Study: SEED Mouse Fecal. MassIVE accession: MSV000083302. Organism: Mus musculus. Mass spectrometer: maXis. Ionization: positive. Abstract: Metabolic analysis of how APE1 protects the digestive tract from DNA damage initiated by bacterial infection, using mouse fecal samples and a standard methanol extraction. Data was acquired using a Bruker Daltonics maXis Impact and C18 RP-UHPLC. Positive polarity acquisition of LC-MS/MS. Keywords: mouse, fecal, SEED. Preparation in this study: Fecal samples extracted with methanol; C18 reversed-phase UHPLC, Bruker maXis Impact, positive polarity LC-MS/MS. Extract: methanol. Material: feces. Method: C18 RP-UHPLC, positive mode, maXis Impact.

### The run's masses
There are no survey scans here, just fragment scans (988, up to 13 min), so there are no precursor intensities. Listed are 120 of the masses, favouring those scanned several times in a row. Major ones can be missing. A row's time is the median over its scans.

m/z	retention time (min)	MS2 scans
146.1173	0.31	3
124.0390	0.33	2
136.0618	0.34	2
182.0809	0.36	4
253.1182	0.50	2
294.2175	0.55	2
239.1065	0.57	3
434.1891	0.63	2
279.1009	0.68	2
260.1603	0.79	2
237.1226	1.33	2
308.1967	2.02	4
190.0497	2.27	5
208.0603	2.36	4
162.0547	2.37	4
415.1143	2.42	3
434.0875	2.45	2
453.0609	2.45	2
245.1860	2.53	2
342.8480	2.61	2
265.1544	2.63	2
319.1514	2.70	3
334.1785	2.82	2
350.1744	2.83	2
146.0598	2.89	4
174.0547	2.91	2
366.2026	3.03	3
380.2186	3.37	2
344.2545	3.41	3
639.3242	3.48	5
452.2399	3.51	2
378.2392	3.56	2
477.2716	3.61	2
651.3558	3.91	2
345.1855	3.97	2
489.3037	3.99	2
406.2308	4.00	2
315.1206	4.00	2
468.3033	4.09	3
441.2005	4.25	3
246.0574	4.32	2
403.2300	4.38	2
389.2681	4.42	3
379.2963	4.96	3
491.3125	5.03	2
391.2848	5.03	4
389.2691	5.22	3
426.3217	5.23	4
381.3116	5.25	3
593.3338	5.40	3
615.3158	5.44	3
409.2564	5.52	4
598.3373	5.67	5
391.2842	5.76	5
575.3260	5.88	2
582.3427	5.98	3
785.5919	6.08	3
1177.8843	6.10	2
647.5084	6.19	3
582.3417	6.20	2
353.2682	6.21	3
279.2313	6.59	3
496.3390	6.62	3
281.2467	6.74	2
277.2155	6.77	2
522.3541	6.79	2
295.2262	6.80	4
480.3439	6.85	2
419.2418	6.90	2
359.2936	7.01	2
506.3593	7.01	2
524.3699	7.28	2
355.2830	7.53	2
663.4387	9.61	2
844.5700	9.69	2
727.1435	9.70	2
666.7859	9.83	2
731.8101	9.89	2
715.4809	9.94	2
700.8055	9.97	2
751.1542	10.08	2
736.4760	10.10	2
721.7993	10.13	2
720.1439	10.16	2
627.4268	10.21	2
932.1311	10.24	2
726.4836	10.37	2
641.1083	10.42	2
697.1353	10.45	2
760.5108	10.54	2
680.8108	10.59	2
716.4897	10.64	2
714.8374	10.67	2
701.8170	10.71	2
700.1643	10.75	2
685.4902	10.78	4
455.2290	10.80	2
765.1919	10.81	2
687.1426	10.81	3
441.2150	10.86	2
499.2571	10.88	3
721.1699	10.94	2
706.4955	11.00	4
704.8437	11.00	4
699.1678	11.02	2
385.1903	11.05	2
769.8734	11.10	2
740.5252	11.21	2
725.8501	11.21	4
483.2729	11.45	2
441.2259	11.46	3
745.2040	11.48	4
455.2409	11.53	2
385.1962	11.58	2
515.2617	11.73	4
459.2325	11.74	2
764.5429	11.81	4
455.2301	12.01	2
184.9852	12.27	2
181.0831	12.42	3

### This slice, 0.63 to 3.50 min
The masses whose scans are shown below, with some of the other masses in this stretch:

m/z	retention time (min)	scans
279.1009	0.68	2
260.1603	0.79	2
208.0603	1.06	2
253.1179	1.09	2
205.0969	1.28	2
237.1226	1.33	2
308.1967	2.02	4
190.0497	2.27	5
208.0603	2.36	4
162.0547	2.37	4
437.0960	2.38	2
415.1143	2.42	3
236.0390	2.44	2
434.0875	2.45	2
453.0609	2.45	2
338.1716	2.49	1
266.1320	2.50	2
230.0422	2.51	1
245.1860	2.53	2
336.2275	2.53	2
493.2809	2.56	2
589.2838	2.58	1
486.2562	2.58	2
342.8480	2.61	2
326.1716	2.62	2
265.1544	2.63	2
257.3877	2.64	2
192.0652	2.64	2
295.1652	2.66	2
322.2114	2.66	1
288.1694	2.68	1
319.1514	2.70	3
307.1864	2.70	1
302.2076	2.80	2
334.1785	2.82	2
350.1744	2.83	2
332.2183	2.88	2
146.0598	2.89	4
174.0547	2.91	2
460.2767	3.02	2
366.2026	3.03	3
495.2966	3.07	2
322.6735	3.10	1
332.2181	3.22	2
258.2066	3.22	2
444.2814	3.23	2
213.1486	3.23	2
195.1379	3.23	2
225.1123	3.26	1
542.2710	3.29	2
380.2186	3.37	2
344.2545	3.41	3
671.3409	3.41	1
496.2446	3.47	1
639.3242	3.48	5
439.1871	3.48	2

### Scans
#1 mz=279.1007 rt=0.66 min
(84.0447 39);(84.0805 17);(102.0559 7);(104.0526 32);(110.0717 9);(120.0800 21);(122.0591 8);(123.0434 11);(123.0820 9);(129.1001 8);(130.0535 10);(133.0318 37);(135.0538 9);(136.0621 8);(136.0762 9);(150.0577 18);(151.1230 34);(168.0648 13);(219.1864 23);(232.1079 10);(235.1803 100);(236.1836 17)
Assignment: Neutral losses: C5H7NO3 to 150.0577. Small ions: 151.1230 C9H15N2+, 136.0762 C8H10NO+, 120.0800 C8H10N+, 84.0805 C5H10N+, 84.0447 C4H6NO+. Often a marker: 120.0800 (phenylalanine immonium), 84.0805 (lysine or pipecolate immonium), 84.0447 (glutamate or glutamine fragment); isomers are possible.

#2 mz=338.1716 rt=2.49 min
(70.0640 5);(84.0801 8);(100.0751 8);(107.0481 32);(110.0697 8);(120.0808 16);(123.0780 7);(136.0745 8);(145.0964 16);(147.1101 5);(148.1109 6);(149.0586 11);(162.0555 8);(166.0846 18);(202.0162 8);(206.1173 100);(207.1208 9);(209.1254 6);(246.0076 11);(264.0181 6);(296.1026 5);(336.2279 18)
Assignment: Ion C16H24N3O5+, likely [M+H]+ of C16H23N3O5; structure open.
Annotated peaks: 70.0640: C4H8N+ | 84.0801: C5H10N+ | 100.0751: C5H10NO+ | 107.0481: C7H7O+ | 120.0808: C8H10N+ | 136.0745: C8H10NO+ | 145.0964: C6H13N2O2+ | 148.1109: C10H14N+ | 149.0586: C9H9O2+ | 166.0846: C9H12NO2+ | 206.1173: C12H16NO2+

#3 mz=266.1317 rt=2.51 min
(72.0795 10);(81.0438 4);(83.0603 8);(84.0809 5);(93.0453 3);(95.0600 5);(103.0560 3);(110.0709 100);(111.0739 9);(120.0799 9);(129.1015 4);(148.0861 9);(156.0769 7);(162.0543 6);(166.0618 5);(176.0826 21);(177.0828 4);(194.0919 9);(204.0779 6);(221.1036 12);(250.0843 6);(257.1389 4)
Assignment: Small ions: 148.0861 C8H10N3+, 120.0799 C8H10N+, 84.0809 C5H10N+, 83.0603 C4H7N2+, 72.0795 C4H10N+. Candidate ion formulas, none certain: C13H20N3OS+ 0.39.

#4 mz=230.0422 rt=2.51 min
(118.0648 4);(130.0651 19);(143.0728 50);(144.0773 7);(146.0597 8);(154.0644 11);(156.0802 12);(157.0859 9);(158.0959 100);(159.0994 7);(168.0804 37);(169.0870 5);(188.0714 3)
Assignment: Small ions: 130.0651 C9H8N+. Often a marker: 130.0651 (indole methylene); isomers are possible.

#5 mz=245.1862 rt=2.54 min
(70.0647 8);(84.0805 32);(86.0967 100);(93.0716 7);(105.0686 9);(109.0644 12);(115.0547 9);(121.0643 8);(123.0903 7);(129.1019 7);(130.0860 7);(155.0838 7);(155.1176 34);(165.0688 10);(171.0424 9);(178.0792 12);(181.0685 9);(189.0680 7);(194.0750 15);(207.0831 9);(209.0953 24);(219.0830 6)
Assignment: Ion C12H25N2O3+, likely [M+H]+ of C12H24N2O3; structure open. A better scan would help confirm this.
Annotated peaks: 70.0647: C4H8N+ | 84.0805: C5H10N+ | 86.0967: C5H12N+ | 105.0686: C8H9+ | 109.0644: C7H9O+ | 115.0547: C9H7+ | 121.0643: C8H9O+ | 123.0903: C7H11N2+ | 129.1019: C6H13N2O+ | 130.0860: C6H12NO2+ | 155.1176: C8H15N2O+ (loss of C4H10O2)

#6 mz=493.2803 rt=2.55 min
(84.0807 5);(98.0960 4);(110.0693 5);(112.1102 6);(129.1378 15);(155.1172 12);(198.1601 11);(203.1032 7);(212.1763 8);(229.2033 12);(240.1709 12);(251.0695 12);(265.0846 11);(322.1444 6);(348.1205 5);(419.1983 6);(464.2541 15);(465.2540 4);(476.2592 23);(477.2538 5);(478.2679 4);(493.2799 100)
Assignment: Ion C28H37N4O4+, likely [M+H]+ of C28H36N4O4; structure open.
Annotated peaks: 84.0807: C5H10N+ | 98.0960: C6H12N+ | 129.1378: C7H17N2+ | 155.1172: C8H15N2O+ | 198.1601: C10H20N3O+ | 203.1032: C8H15N2O4+ | 251.0695: C16H11O3+ | 265.0846: C17H13O3+ | 322.1444: C20H20NO3+ | 348.1205: C21H18NO4+ | 464.2541: C27H34N3O4+ (loss of CH3N) | 493.2799: C28H37N4O4+ (precursor)
Candidates for C28H36N4O4 [M+H]+, with the chance of each: O=C1C2c3cc(ccc3OC2c2ccc(O)cc2)C2CC(O)=NCCCN1CCCCNCCCN2, p=47% | O=C1CC2NCCCNCCCCN(CCCN1)C(=O)C=Cc1ccc(O)c(c1)Oc1ccc2cc1, p=14% | O=C1CC2NCCCNCCCCN(CCCN1)C(=O)C1c3c(cccc32)OC1c1ccc(O)cc1, p=4% | something else, p=35%

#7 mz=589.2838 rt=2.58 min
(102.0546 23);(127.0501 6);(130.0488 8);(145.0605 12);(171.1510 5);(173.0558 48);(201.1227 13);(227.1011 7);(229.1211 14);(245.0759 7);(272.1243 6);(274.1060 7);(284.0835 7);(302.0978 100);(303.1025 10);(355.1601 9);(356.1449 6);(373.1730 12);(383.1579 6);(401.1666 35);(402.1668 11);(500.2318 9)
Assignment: Small ions: 130.0488 C5H8NO3+, 102.0546 C4H8NO2+.

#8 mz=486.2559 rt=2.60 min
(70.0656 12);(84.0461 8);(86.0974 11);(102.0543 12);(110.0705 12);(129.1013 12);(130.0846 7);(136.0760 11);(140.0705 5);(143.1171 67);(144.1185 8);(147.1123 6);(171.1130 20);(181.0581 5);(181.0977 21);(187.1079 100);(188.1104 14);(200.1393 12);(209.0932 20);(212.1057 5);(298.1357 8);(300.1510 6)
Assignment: Ion C21H36N5O8+, likely [M+H]+ of C21H35N5O8; structure open. A better scan would help confirm this.
Annotated peaks: 70.0656: C4H8N+ | 102.0543: C4H8NO2+ | 110.0705: C5H8N3+ | 129.1013: C6H13N2O+ | 136.0760: C8H10NO+ | 140.0705: C7H10NO2+ | 143.1171: C7H15N2O+ | 147.1123: C6H15N2O2+ | 171.1130: C8H15N2O2+ | 187.1079: C8H15N2O3+ | 200.1393: C9H18N3O2+ | 209.0932: C13H11N3+• | 212.1057: C14H14NO+ | 298.1357: C8H20N5O7+ | 300.1510: C8H22N5O7+

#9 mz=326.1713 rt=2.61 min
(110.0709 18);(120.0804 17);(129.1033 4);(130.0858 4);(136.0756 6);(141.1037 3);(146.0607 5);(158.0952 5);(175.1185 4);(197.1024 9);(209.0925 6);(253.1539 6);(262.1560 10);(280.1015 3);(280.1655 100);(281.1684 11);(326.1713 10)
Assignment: Tentative composition C15H24N3O5+. A better scan would help confirm this.
Annotated peaks: 110.0709: C5H8N3+ | 120.0804: C8H10N+ | 136.0756: C8H10NO+ | 158.0952: C11H12N+ | 209.0925: C10H13N2O3+ | 253.1539: C13H21N2O3+ (loss of C2H3NO2) | 280.1655: C14H22N3O3+ (loss of CH2O2) | 326.1713: C15H24N3O5+ (precursor)

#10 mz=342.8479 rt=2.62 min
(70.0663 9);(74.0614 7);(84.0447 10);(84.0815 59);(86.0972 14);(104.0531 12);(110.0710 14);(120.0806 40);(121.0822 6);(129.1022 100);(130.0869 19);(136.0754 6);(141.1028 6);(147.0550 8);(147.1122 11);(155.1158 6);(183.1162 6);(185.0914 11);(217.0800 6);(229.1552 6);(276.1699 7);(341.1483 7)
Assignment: Small ions: 129.1022 C6H13N2O+, 120.0806 C8H10N+, 84.0815 C5H10N+, 84.0447 C4H6NO+. Often a marker: 120.0806 (phenylalanine immonium), 84.0815 (lysine or pipecolate immonium); isomers are possible.

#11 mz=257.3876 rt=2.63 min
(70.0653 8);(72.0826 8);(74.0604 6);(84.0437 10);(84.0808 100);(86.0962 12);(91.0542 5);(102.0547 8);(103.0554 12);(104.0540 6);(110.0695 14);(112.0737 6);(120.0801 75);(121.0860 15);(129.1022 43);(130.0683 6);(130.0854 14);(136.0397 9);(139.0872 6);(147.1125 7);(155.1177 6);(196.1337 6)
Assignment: No confident match or formula.

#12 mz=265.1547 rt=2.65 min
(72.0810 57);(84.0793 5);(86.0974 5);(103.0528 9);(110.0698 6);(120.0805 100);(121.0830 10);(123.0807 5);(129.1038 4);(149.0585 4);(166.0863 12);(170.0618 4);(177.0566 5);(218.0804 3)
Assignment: Ion C14H21N2O3+, likely [M+H]+ of C14H20N2O3; structure open.
Annotated peaks: 72.0810: C4H10N+ | 103.0528: C8H7+ | 120.0805: C8H10N+ | 123.0807: C8H11O+ | 166.0863: C9H12NO2+ (loss of C5H9NO)
Candidates for C14H20N2O3 [M+H]+, with the chance of each: Valylphenylalanine, CC(C)C(N)C(=O)NC(Cc1ccccc1)C(=O)O, p=10% | something else, p=90%

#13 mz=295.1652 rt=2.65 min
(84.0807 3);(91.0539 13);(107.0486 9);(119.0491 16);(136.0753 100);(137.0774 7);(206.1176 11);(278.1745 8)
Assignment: Likely H-Tyr-Ile-OH, CCC(C)C(NC(=O)C(N)Cc1ccc(O)cc1)C(=O)O or a close isomer (C15H22N2O4, [M+H]+).
Annotated peaks: 91.0539: C7H7+ | 107.0486: C7H7O+ | 119.0491: C8H7O+ | 136.0753: C8H10NO+ | 206.1176: C12H16NO2+ (loss of C3H7NO2)
Candidates for C15H22N2O4 [M+H]+, with the chance of each: H-Tyr-Ile-OH, CCC(C)C(NC(=O)C(N)Cc1ccc(O)cc1)C(=O)O, p=36% | H-Tyr-Leu-OH, CC(C)CC(NC(=O)C(N)Cc1ccc(O)cc1)C(=O)O, p=19% | H-Leu-Tyr-OH, CC(C)CC(N)C(=O)NC(Cc1ccc(O)cc1)C(=O)O, p=4% | something else, p=41%

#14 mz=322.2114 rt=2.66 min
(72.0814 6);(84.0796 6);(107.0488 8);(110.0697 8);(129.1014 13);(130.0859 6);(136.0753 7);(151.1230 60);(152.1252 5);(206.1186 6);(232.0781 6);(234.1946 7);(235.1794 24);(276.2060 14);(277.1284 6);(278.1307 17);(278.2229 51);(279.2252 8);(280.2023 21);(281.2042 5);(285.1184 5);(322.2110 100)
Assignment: Tentative composition C17H28N3O3+. A better scan would help confirm this.
Annotated peaks: 72.0814: C4H10N+ | 84.0796: C5H10N+ | 107.0488: C7H7O+ | 129.1014: C6H13N2O+ | 130.0859: C6H12NO2+ | 136.0753: C8H10NO+ | 151.1230: C9H15N2+ | 234.1946: C14H24N3+ (loss of C3H4O3) | 235.1794: C14H23N2O+ (loss of C3H5NO2) | 276.2060: C16H26N3O+ (loss of CH2O2) | 278.2229: C16H28N3O+ (loss of CO2) | 322.2110: C17H28N3O3+ (precursor)

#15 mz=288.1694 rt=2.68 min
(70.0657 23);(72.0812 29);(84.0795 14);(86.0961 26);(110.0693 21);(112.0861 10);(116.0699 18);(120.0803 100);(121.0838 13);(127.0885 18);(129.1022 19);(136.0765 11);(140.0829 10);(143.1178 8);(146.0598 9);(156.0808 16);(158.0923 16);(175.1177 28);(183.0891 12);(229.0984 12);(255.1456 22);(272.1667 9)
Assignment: Small ions: 156.0808 C11H10N+, 143.1178 C7H15N2O+, 129.1022 C6H13N2O+, 120.0803 C8H10N+, 116.0699 C5H10NO2+, 112.0861 C5H10N3+, 86.0961 C5H12N+, 84.0795 C5H10N+, 72.0812 C4H10N+, 70.0657 C4H8N+. Often a marker: 120.0803 (phenylalanine immonium), 86.0961 (leucine or isoleucine immonium), 70.0657 (proline immonium); isomers are possible. Candidate ion formulas, none certain: C16H22N3O2+ 0.14.

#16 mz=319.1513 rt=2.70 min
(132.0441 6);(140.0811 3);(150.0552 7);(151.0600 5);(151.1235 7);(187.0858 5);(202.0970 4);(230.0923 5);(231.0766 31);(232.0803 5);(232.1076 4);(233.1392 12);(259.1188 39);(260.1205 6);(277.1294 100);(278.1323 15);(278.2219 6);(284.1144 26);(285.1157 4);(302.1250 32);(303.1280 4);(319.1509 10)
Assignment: Tentative composition C14H19N6O3+. A better scan would help confirm this.
Annotated peaks: 132.0441: C8H6NO+ | 150.0552: C8H8NO2+ | 151.0600: C6H7N4O+ | 187.0858: C11H11N2O+ | 230.0923: C12H12N3O2+ (loss of C2H7N3O) | 231.0766: C12H11N2O3+ (loss of C2H8N4) | 233.1392: C12H17N4O+ (loss of C2H2N2O2) | 259.1188: C13H15N4O2+ (loss of CH4N2O) | 277.1294: C13H17N4O3+ (loss of CH2N2) | 284.1144: C14H14N5O2+ (loss of H2O + NH3) | 302.1250: C14H16N5O3+ (loss of NH3) | 319.1509: C14H19N6O3+ (precursor)

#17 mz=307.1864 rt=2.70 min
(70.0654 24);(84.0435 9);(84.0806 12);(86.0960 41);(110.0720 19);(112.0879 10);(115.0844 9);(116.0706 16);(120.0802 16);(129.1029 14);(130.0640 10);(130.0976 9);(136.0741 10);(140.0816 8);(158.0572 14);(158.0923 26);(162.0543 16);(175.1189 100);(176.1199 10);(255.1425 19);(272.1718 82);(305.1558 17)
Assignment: Small ions: 130.0640 C9H8N+, 116.0706 C5H10NO2+, 86.0960 C5H12N+, 84.0806 C5H10N+, 84.0435 C4H6NO+, 70.0654 C4H8N+. Often a marker: 86.0960 (leucine or isoleucine immonium), 70.0654 (proline immonium); isomers are possible. Candidate ion formulas, none certain: C13H27N2O6+ 0.10.

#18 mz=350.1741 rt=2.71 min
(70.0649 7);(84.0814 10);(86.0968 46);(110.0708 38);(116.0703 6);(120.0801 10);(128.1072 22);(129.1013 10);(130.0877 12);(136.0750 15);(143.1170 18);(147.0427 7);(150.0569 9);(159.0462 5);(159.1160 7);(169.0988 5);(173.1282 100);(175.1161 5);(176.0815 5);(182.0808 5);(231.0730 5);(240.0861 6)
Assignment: Ion C14H28N3O5S+, likely [M+H]+ of C14H27N3O5S; structure open. Class: Carboxylic acids and derivatives.
Annotated peaks: 70.0649: C4H8N+ | 84.0814: C5H10N+ | 86.0968: C5H12N+ | 110.0708: C5H8N3+ | 116.0703: C5H10NO2+ | 120.0801: C8H10N+ | 128.1072: C7H14NO+ | 129.1013: C6H13N2O+ | 136.0750: C8H10NO+ | 143.1170: C7H15N2O+ | 147.0427: C9H7O2+ | 150.0569: C5H12NO2S+ | 159.0462: C7H11O2S+ | 159.1160: C12H15+ | 173.1282: C8H17N2O2+ | 176.0815: C9H10N3O+ | 182.0808: C9H12NO3+
Candidates for C14H27N3O5S [M+H]+, with the chance of each: Ser-Leu-Met, CSCCC(NC(=O)C(CC(C)C)NC(=O)C(N)CO)C(=O)O, p=6% | Ser-Ile-Met, CCC(C)C(NC(=O)C(N)CO)C(=O)NC(CCSC)C(=O)O, p=5% | something else, p=89%

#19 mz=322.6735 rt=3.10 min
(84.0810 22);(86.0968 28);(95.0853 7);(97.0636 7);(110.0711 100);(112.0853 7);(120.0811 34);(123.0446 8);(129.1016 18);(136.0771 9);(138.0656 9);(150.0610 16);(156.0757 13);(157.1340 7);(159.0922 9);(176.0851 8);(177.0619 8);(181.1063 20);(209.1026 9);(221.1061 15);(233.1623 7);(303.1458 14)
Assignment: Small ions: 120.0811 C8H10N+, 95.0853 C7H11+, 86.0968 C5H12N+, 84.0810 C5H10N+. Often a marker: 120.0811 (phenylalanine immonium), 84.0810 (lysine or pipecolate immonium); isomers are possible.

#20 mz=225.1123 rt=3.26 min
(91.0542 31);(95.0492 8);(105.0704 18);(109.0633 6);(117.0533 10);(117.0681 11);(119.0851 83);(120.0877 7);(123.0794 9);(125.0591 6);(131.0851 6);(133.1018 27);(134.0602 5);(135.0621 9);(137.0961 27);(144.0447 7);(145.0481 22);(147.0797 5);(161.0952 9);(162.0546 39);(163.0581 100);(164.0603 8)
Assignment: Composition C12H17O4+; not identified further.
Annotated peaks: 91.0542: C7H7+ | 95.0492: C6H7O+ | 105.0704: C8H9+ | 117.0533: C5H9O3+ | 119.0851: C9H11+ | 123.0794: C8H11O+ | 125.0591: C7H9O2+ | 131.0851: C10H11+ (loss of C2H6O4) | 137.0961: C9H13O+ (loss of C3H4O3) | 145.0481: C6H9O4+ (loss of C6H8) | 147.0797: C10H11O+ (loss of C2H6O3) | 161.0952: C11H13O+ (loss of CH2O2 + H2O)

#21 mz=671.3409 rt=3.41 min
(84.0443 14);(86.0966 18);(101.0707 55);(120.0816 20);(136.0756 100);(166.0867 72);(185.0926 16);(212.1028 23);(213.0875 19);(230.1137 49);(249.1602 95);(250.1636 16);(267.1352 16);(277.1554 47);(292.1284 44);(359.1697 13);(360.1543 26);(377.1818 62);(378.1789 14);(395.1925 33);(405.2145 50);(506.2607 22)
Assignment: Small ions: 166.0867 C9H12NO2+, 136.0756 C8H10NO+, 101.0707 C4H9N2O+, 86.0966 C5H12N+, 84.0443 C4H6NO+. Often a marker: 136.0756 (tyrosine immonium), 86.0966 (leucine or isoleucine immonium); isomers are possible.

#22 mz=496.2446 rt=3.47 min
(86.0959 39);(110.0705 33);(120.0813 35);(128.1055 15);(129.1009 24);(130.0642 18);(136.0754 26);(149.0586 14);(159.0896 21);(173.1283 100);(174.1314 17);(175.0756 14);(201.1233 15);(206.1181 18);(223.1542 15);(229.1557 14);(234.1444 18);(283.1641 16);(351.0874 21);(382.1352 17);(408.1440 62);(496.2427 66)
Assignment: Small ions: 130.0642 C9H8N+, 120.0813 C8H10N+, 110.0705 C5H8N3+, 86.0959 C5H12N+. Often a marker: 130.0642 (indole methylene), 120.0813 (phenylalanine immonium), 110.0705 (histidine immonium); isomers are possible.

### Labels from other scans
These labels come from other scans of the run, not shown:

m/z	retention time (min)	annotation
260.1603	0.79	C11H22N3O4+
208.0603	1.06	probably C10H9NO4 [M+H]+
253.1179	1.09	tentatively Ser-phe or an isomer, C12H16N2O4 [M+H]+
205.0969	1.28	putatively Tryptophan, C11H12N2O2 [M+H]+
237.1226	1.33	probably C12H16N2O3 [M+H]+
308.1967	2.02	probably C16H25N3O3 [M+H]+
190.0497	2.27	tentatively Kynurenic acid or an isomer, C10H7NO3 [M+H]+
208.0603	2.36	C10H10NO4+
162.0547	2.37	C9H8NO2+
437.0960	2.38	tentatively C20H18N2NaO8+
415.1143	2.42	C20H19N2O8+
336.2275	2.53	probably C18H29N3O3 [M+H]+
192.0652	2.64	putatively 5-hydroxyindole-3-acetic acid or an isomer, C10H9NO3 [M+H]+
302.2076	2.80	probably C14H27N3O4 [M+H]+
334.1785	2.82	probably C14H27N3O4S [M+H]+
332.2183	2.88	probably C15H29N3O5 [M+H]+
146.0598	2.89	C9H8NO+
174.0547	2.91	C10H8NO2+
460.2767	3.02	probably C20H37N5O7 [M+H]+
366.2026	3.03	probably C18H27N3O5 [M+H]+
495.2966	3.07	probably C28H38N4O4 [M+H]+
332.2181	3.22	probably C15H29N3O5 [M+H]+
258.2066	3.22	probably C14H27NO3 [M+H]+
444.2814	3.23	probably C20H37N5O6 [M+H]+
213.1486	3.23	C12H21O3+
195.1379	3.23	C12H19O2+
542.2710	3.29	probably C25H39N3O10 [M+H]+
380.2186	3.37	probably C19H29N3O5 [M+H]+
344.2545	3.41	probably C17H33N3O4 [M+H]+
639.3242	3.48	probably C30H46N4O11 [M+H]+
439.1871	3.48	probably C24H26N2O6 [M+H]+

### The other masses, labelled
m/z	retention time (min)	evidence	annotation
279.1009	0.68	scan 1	not assigned
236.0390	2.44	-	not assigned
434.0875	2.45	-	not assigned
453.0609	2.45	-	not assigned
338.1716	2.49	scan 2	probably C16H23N3O5 [M+H]+
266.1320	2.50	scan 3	not assigned
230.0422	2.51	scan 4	not assigned
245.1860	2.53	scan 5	probably C12H24N2O3 [M+H]+
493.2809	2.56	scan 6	probably C28H36N4O4 [M+H]+
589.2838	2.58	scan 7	not assigned
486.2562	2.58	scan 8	probably C21H35N5O8 [M+H]+
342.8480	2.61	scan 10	not assigned
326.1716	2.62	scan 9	tentatively C15H24N3O5+
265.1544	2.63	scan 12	probably C14H20N2O3 [M+H]+
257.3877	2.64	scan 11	not assigned
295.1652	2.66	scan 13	likely H-Tyr-Ile-OH or an isomer, C15H22N2O4 [M+H]+
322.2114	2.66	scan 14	tentatively C17H28N3O3+
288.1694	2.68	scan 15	not assigned
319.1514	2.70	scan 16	tentatively C14H19N6O3+
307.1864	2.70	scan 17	not assigned
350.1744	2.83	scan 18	probably C14H27N3O5S [M+H]+
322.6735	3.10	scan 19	not assigned
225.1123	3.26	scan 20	C12H17O4+
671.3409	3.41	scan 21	not assigned
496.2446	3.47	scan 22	not assigned